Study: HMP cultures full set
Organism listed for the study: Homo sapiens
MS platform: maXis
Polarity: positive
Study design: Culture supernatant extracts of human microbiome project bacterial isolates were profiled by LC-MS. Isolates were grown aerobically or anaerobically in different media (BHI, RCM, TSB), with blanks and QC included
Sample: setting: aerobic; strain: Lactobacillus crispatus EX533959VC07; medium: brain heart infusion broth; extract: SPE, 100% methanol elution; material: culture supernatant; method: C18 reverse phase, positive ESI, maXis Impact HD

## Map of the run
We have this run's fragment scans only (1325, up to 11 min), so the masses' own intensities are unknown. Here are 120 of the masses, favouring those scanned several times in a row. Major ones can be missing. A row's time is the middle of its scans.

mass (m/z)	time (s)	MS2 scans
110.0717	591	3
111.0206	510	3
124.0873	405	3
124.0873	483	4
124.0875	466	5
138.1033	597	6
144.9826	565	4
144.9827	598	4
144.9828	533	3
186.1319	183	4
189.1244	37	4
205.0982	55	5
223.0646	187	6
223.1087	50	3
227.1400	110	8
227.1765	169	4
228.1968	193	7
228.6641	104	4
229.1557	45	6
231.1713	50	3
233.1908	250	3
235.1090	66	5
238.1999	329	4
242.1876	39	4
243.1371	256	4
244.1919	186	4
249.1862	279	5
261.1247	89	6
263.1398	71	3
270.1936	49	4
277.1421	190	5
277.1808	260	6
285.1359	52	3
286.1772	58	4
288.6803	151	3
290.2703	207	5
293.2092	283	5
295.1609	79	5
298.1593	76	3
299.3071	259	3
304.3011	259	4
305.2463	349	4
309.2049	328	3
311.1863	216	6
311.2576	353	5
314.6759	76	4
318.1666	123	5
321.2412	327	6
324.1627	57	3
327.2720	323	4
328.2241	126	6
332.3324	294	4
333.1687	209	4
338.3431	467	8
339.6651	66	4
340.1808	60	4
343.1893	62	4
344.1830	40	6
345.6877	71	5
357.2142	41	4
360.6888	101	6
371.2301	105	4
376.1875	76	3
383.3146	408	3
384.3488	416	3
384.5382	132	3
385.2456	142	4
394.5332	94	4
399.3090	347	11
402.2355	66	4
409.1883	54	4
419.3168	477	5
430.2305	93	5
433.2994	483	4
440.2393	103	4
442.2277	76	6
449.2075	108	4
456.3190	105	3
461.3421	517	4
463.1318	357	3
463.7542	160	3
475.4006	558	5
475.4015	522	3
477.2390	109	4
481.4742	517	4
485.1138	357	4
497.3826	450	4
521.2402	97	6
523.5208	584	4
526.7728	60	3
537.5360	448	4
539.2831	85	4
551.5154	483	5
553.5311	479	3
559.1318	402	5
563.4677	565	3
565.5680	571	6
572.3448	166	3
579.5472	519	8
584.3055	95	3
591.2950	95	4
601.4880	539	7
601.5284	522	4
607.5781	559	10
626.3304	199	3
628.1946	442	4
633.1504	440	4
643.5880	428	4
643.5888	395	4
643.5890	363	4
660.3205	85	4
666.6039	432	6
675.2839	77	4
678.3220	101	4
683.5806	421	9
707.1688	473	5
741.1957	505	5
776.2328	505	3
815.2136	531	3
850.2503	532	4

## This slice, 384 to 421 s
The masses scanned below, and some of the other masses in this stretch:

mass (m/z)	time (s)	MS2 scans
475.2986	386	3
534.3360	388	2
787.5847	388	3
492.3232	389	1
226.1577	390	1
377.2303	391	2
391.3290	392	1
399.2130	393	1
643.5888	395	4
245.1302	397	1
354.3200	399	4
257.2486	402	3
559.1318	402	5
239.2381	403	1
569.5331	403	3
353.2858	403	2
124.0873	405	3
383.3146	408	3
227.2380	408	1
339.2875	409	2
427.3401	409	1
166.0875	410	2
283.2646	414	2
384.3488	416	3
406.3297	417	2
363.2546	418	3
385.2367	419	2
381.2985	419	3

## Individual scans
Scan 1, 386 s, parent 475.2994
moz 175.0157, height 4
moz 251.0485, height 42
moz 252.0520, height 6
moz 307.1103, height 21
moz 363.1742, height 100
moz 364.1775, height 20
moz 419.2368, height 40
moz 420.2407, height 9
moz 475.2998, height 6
Ion C28H44O4P+, likely [M+H]+ of C28H43O4P; structure open. Estimated probability 0.90. Class: Organic phosphoric acids and derivatives.
Assigned peaks: m/z 307.1103 C16H20O4P+; m/z 363.1742 C20H28O4P+; m/z 419.2368 C24H36O4P+; m/z 475.2998 C28H44O4P+ precursor

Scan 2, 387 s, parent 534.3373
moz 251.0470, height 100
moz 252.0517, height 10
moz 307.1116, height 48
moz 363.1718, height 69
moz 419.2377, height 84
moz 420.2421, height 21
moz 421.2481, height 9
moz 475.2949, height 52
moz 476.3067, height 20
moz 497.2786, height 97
Ion C30H49NO5P+, likely [M+NH4]+ of C30H45O5P; structure open. Estimated probability 0.89.
Chance of each structure for C30H45O5P [M+NH4]+: CC(=O)OP(=O)(Oc1ccc(C(C)(C)C)cc1C(C)(C)C)Oc1ccc(C(C)(C)C)cc1C(C)(C)C (in silico), p=0.22; something else, p=0.78
Assigned peaks: m/z 251.0470 C12H12O4P+; m/z 307.1116 C16H20O4P+; m/z 363.1718 C20H28O4P+; m/z 419.2377 C24H36O4P+; m/z 476.3067 C28H45O4P+•

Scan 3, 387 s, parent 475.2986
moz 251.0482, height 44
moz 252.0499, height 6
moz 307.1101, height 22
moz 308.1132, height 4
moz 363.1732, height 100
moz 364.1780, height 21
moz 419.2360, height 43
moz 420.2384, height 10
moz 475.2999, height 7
Ion C28H44O4P+, likely [M+H]+ of C28H43O4P; structure open. Estimated probability 0.89. Class: Organic phosphoric acids and derivatives.
Assigned peaks: m/z 307.1101 C16H20O4P+; m/z 363.1732 C20H28O4P+; m/z 419.2360 C24H36O4P+; m/z 475.2999 C28H44O4P+ precursor

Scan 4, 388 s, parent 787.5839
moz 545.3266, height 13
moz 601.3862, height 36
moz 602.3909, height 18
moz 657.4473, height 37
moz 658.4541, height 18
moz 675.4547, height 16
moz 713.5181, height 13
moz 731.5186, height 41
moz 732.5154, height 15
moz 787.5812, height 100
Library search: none. Formula: undetermined. Mass differences fit C4H8 to 731.5186.

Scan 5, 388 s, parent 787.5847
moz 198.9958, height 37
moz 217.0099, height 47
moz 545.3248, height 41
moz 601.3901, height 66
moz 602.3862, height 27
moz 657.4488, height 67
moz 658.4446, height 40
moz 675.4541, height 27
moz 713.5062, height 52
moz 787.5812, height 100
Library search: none. Formula: undetermined.

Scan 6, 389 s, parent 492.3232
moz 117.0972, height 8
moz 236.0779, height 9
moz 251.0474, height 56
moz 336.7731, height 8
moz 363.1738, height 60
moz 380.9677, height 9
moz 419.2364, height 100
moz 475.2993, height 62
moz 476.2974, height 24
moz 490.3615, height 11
Appears at about the same time as scan 1, and together they fit one molecule, C28H43O4P, as [M+H]+ there and [M+NH4]+ here. From this scan alone: Ion formula probably C30H42N3O3+. Estimated probability 0.82.
Assigned peaks: m/z 363.1738 C22H23N2O3+; m/z 419.2364 C26H31N2O3+; m/z 475.2993 C30H39N2O3+

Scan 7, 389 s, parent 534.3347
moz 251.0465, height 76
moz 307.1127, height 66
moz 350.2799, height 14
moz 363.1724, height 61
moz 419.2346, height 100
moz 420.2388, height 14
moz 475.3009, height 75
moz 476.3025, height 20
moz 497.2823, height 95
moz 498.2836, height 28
Ion C30H49NO5P+, likely [M+NH4]+ of C30H45O5P; structure open. Estimated probability 0.88.
Chance of each structure for C30H45O5P [M+NH4]+: CC(=O)OP(=O)(Oc1ccc(C(C)(C)C)cc1C(C)(C)C)Oc1ccc(C(C)(C)C)cc1C(C)(C)C (in silico), p=0.22; something else, p=0.78
Assigned peaks: m/z 251.0465 C12H12O4P+; m/z 363.1724 C20H28O4P+; m/z 419.2346 C24H36O4P+; m/z 475.3009 C28H44O4P+

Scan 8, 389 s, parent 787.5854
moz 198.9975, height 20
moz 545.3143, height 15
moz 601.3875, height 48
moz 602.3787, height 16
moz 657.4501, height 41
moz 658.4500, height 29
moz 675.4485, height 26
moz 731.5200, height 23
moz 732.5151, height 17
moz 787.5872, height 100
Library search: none. Formula: undetermined. Mass differences fit C4H8 to 731.5200.

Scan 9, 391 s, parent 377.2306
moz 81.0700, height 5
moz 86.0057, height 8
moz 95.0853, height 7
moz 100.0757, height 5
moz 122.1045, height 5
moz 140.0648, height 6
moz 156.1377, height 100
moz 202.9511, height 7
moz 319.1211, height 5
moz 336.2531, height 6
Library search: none. Formula: undetermined. Small ions: 95.0853 C7H11+, 81.0700 C6H9+.

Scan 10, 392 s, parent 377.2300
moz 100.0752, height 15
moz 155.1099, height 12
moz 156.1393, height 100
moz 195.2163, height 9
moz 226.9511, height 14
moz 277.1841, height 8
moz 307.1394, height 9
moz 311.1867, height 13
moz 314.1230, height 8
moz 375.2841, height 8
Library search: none. Tentative formulas, best first: C17H33N2O7+, score 0.11.

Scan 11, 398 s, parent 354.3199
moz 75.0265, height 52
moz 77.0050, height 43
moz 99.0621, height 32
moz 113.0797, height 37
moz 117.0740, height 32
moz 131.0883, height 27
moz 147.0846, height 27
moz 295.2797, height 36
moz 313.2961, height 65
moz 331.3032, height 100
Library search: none. Formula: undetermined.

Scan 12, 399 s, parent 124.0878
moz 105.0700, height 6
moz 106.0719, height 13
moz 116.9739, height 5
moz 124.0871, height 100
Ion formula probably C6H10N3+.

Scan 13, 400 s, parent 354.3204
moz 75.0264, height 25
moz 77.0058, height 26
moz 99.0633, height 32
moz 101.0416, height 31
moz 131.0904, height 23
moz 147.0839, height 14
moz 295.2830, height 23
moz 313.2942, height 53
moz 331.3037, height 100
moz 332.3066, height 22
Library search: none. Formula: undetermined.

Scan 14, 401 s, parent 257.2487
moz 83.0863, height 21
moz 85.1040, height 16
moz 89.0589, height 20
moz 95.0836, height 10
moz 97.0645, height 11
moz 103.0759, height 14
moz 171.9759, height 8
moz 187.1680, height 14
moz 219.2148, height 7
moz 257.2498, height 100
Ion formula C16H33O2+; adduct and structure open.

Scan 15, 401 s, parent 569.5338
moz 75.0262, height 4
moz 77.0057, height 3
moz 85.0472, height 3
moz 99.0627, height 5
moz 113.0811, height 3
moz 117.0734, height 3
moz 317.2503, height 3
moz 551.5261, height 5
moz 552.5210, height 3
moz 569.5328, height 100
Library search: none. Formula: undetermined.

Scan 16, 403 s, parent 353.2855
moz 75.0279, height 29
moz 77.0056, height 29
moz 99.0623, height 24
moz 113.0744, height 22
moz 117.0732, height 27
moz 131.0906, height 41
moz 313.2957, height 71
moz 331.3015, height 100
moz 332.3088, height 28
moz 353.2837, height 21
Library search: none. Formula: undetermined.

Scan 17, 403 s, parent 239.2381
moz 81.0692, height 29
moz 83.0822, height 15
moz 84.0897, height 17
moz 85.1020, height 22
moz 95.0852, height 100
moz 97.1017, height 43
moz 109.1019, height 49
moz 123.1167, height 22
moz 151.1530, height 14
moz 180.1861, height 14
Ion formula C16H31O+; adduct and structure open. Estimated probability 1.00. Class: Fatty Acyls.
Assigned peaks: m/z 81.0692 C6H9+; m/z 85.1020 C6H13+; m/z 95.0852 C7H11+; m/z 97.1017 C7H13+; m/z 109.1019 C8H13+; m/z 123.1167 C9H15+

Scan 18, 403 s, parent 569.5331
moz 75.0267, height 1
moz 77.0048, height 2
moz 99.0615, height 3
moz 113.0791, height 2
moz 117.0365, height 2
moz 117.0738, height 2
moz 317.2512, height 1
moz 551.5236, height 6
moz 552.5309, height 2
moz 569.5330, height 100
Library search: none. Formula: undetermined. Mass differences fit H2O to 551.5236.

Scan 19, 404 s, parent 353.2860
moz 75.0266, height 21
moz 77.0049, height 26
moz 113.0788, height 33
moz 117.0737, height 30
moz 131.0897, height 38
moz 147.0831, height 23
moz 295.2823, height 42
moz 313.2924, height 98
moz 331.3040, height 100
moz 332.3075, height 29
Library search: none. Formula: undetermined.

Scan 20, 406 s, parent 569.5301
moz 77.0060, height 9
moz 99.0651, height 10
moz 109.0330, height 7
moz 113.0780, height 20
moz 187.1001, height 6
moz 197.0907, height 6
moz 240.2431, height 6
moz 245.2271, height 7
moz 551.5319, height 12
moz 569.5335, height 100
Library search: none. Formula: undetermined.

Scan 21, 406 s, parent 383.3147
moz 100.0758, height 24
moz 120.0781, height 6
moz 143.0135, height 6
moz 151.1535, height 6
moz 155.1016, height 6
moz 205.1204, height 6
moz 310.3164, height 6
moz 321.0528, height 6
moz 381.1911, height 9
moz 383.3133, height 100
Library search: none. Formula: undetermined.

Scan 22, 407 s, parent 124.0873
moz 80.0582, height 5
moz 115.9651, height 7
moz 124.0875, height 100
Ion formula C6H10N3+; adduct and structure open. This scan alone may not settle the call.

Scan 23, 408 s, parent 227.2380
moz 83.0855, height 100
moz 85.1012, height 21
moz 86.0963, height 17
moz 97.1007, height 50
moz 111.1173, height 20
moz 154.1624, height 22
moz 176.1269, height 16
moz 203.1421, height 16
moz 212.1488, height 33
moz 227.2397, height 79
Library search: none. Formula: undetermined. Small ions: 111.1173 C8H15+, 97.1007 C7H13+, 85.1012 C6H13+, 83.0855 C6H11+.

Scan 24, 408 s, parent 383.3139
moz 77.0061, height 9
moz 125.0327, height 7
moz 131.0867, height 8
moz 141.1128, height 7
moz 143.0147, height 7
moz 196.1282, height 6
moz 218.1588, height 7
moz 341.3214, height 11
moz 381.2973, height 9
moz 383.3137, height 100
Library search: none. Formula: undetermined. Small ions: 131.0867 C10H11+.

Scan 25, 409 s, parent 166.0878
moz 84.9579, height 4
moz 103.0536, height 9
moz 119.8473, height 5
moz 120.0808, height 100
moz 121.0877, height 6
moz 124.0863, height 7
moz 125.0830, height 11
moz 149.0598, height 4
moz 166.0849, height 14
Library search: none. Tentative formulas, best first: C9H12NO2+, score 0.84. Top candidate: [M+H]+ of C9H11NO2. If C9H12NO2+: peaks explained: 149.0598 C9H9O2+, 120.0808 C8H10N+, 103.0536 C8H7+.

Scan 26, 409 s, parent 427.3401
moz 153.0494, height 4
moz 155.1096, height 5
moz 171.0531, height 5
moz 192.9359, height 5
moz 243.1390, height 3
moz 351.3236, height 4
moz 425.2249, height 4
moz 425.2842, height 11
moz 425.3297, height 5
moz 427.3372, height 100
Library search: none. Formula: undetermined.

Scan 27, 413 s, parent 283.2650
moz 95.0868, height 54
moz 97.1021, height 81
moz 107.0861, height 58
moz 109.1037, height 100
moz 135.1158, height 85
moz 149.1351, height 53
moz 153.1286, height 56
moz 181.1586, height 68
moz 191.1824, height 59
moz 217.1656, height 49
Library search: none. Formula: undetermined. Small ions: 153.1286 C10H17O+, 97.1021 C7H13+, 95.0868 C7H11+.

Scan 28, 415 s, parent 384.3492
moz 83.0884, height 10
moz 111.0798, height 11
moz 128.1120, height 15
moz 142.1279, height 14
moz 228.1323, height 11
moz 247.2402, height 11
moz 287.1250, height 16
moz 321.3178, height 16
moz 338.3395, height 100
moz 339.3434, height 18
Ion formula C23H46NO3+; adduct and structure open.

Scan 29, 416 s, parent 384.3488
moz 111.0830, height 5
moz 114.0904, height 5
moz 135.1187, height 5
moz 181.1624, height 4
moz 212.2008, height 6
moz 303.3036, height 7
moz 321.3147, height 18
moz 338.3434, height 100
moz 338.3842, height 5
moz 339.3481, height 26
Ion C23H46NO3+, likely [M+H]+ of C23H45NO3; structure open. Estimated probability 0.82.
Assigned peaks: m/z 212.2008 C13H26NO+; m/z 303.3036 C22H39+; m/z 321.3147 C22H41O+; m/z 338.3434 C22H44NO+

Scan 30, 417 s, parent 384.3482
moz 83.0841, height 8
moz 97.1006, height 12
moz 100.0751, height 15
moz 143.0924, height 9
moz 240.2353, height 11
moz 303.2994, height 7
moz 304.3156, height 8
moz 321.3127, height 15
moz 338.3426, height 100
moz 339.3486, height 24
Ion formula C23H46NO3+; adduct and structure open. Estimated probability 0.99.
Assigned peaks: m/z 97.1006 C7H13+; m/z 100.0751 C5H10NO+; m/z 338.3426 C22H44NO+

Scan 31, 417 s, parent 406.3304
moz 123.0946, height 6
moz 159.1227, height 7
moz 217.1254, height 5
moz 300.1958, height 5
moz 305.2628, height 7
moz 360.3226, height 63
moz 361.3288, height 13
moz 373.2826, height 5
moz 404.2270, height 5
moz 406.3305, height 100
Comes out with scan 29, and together they fit one molecule, C23H45NO3, as [M+H]+ there and [M+Na]+ here. That would make the ion C23H45NNaO3+.
Assigned peaks: m/z 360.3226 C22H43NNaO+; m/z 406.3305 C23H45NNaO3+ precursor

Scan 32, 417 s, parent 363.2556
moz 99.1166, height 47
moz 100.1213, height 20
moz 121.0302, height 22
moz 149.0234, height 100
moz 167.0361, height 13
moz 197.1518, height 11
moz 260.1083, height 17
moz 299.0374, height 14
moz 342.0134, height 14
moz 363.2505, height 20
Tentatively Diheptyl phthalate, CCCCCCCOC(=O)c1ccccc1C(=O)OCCCCCCC or a related isomer (C22H34O4, [M+H]+). Estimated probability 0.69. Class: Benzene and substituted derivatives.
Chance of each structure for C22H34O4 [M+H]+: Diheptyl phthalate, CCCCCCCOC(=O)c1ccccc1C(=O)OCCCCCCC, p=0.10; Diisoheptyl phthalate, CC(C)CCCCOC(=O)c1ccccc1C(=O)OCCCCC(C)C, p=0.08; 2-O-nonyl 1-O-pentyl benzene-1,2-dicarboxylate, CCCCCCCCCOC(=O)c1ccccc1C(=O)OCCCCC, p=0.07; Hexyl octyl phthalate, CCCCCCCCOC(=O)c1ccccc1C(=O)OCCCCCC, p=0.05; 2-tetradecoxycarbonylbenzoic acid, CCCCCCCCCCCCCCOC(=O)c1ccccc1C(=O)O, p=0.05; something else, p=0.65
Assigned peaks: m/z 99.1166 C7H15+; m/z 149.0234 C8H5O3+; m/z 363.2505 C22H35O4+ precursor

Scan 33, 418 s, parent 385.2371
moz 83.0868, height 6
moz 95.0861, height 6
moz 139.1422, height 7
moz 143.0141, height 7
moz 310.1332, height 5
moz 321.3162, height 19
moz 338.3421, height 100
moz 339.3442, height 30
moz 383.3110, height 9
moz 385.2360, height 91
Elutes with scan 32, and the two masses fit one molecule, C22H34O4, as [M+H]+ there and [M+Na]+ here. So this ion is probably C22H34NaO4+.

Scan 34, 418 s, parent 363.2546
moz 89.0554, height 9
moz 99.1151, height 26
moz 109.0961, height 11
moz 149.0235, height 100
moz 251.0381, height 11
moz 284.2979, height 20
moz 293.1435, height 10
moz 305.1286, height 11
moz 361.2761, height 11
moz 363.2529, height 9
Ion formula probably C22H35O4+. Estimated probability 0.80. Class: Benzene and substituted derivatives.
Chance of each structure for C22H34O4 [M+H]+: Diisoheptyl phthalate, CC(C)CCCCOC(=O)c1ccccc1C(=O)OCCCCC(C)C, p=0.11; Diheptyl phthalate, CCCCCCCOC(=O)c1ccccc1C(=O)OCCCCCCC, p=0.06; bis(2,3-dimethylpentan-2-yl) benzene-1,2-dicarboxylate, CCC(C)C(C)(C)OC(=O)c1ccccc1C(=O)OC(C)(C)C(C)CC, p=0.03; something else, p=0.80
Assigned peaks: m/z 149.0235 C8H5O3+; m/z 363.2529 C22H35O4+ precursor

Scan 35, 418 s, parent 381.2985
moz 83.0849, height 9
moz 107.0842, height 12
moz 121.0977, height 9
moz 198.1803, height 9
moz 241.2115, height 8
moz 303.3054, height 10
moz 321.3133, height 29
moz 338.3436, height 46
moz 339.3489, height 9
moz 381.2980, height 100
Ion formula C21H42NaO4+; adduct and structure open. Another ion of the same compound would help confirm this.

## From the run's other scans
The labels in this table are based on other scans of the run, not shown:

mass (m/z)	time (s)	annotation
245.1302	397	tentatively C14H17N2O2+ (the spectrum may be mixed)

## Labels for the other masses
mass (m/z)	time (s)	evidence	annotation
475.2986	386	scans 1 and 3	probably C28H43O4P [M+H]+
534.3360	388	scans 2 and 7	probably C30H45O5P [M+NH4]+
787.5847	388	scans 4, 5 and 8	unknown
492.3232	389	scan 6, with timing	tentatively C30H42N3O3+, though it may just be [M+NH4]+ of the molecule that gives 475.2986 (C28H43O4P)
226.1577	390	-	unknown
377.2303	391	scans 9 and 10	unknown
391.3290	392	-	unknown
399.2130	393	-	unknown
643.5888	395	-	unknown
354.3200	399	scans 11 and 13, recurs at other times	unknown (perhaps background, or a peak's tail)
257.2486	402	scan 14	probably C16H33O2+
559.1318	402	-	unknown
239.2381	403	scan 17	C16H31O+
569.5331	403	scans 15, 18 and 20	unknown
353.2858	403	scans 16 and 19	unknown
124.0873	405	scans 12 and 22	tentatively C6H10N3+
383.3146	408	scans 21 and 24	unknown
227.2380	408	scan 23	unknown
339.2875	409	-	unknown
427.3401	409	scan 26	unknown
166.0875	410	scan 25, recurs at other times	unknown (perhaps background, or a peak's tail)
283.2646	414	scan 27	unknown
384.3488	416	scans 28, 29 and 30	probably C23H45NO3 [M+H]+
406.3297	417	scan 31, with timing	probably [M+Na]+ of the molecule that gives 384.3488 (C23H45NO3)
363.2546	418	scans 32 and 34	tentatively Diheptyl phthalate or an isomer, C22H34O4 [M+H]+, usually a lab contaminant
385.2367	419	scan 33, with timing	probably [M+Na]+ of the molecule that gives 363.2546 (tentatively Diheptyl phthalate or an isomer), usually a lab contaminant
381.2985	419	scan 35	probably C21H42NaO4+

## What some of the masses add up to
- At 416 s, 2 masses probably come from one molecule, C23H45NO3: 384.3488 [M+H]+ and 406.3297 [M+Na]+.
- At 418 s, 2 masses probably come from one molecule, tentatively Diheptyl phthalate or an isomer (C22H34O4), usually a lab contaminant: 363.2546 [M+H]+ and 385.2367 [M+Na]+.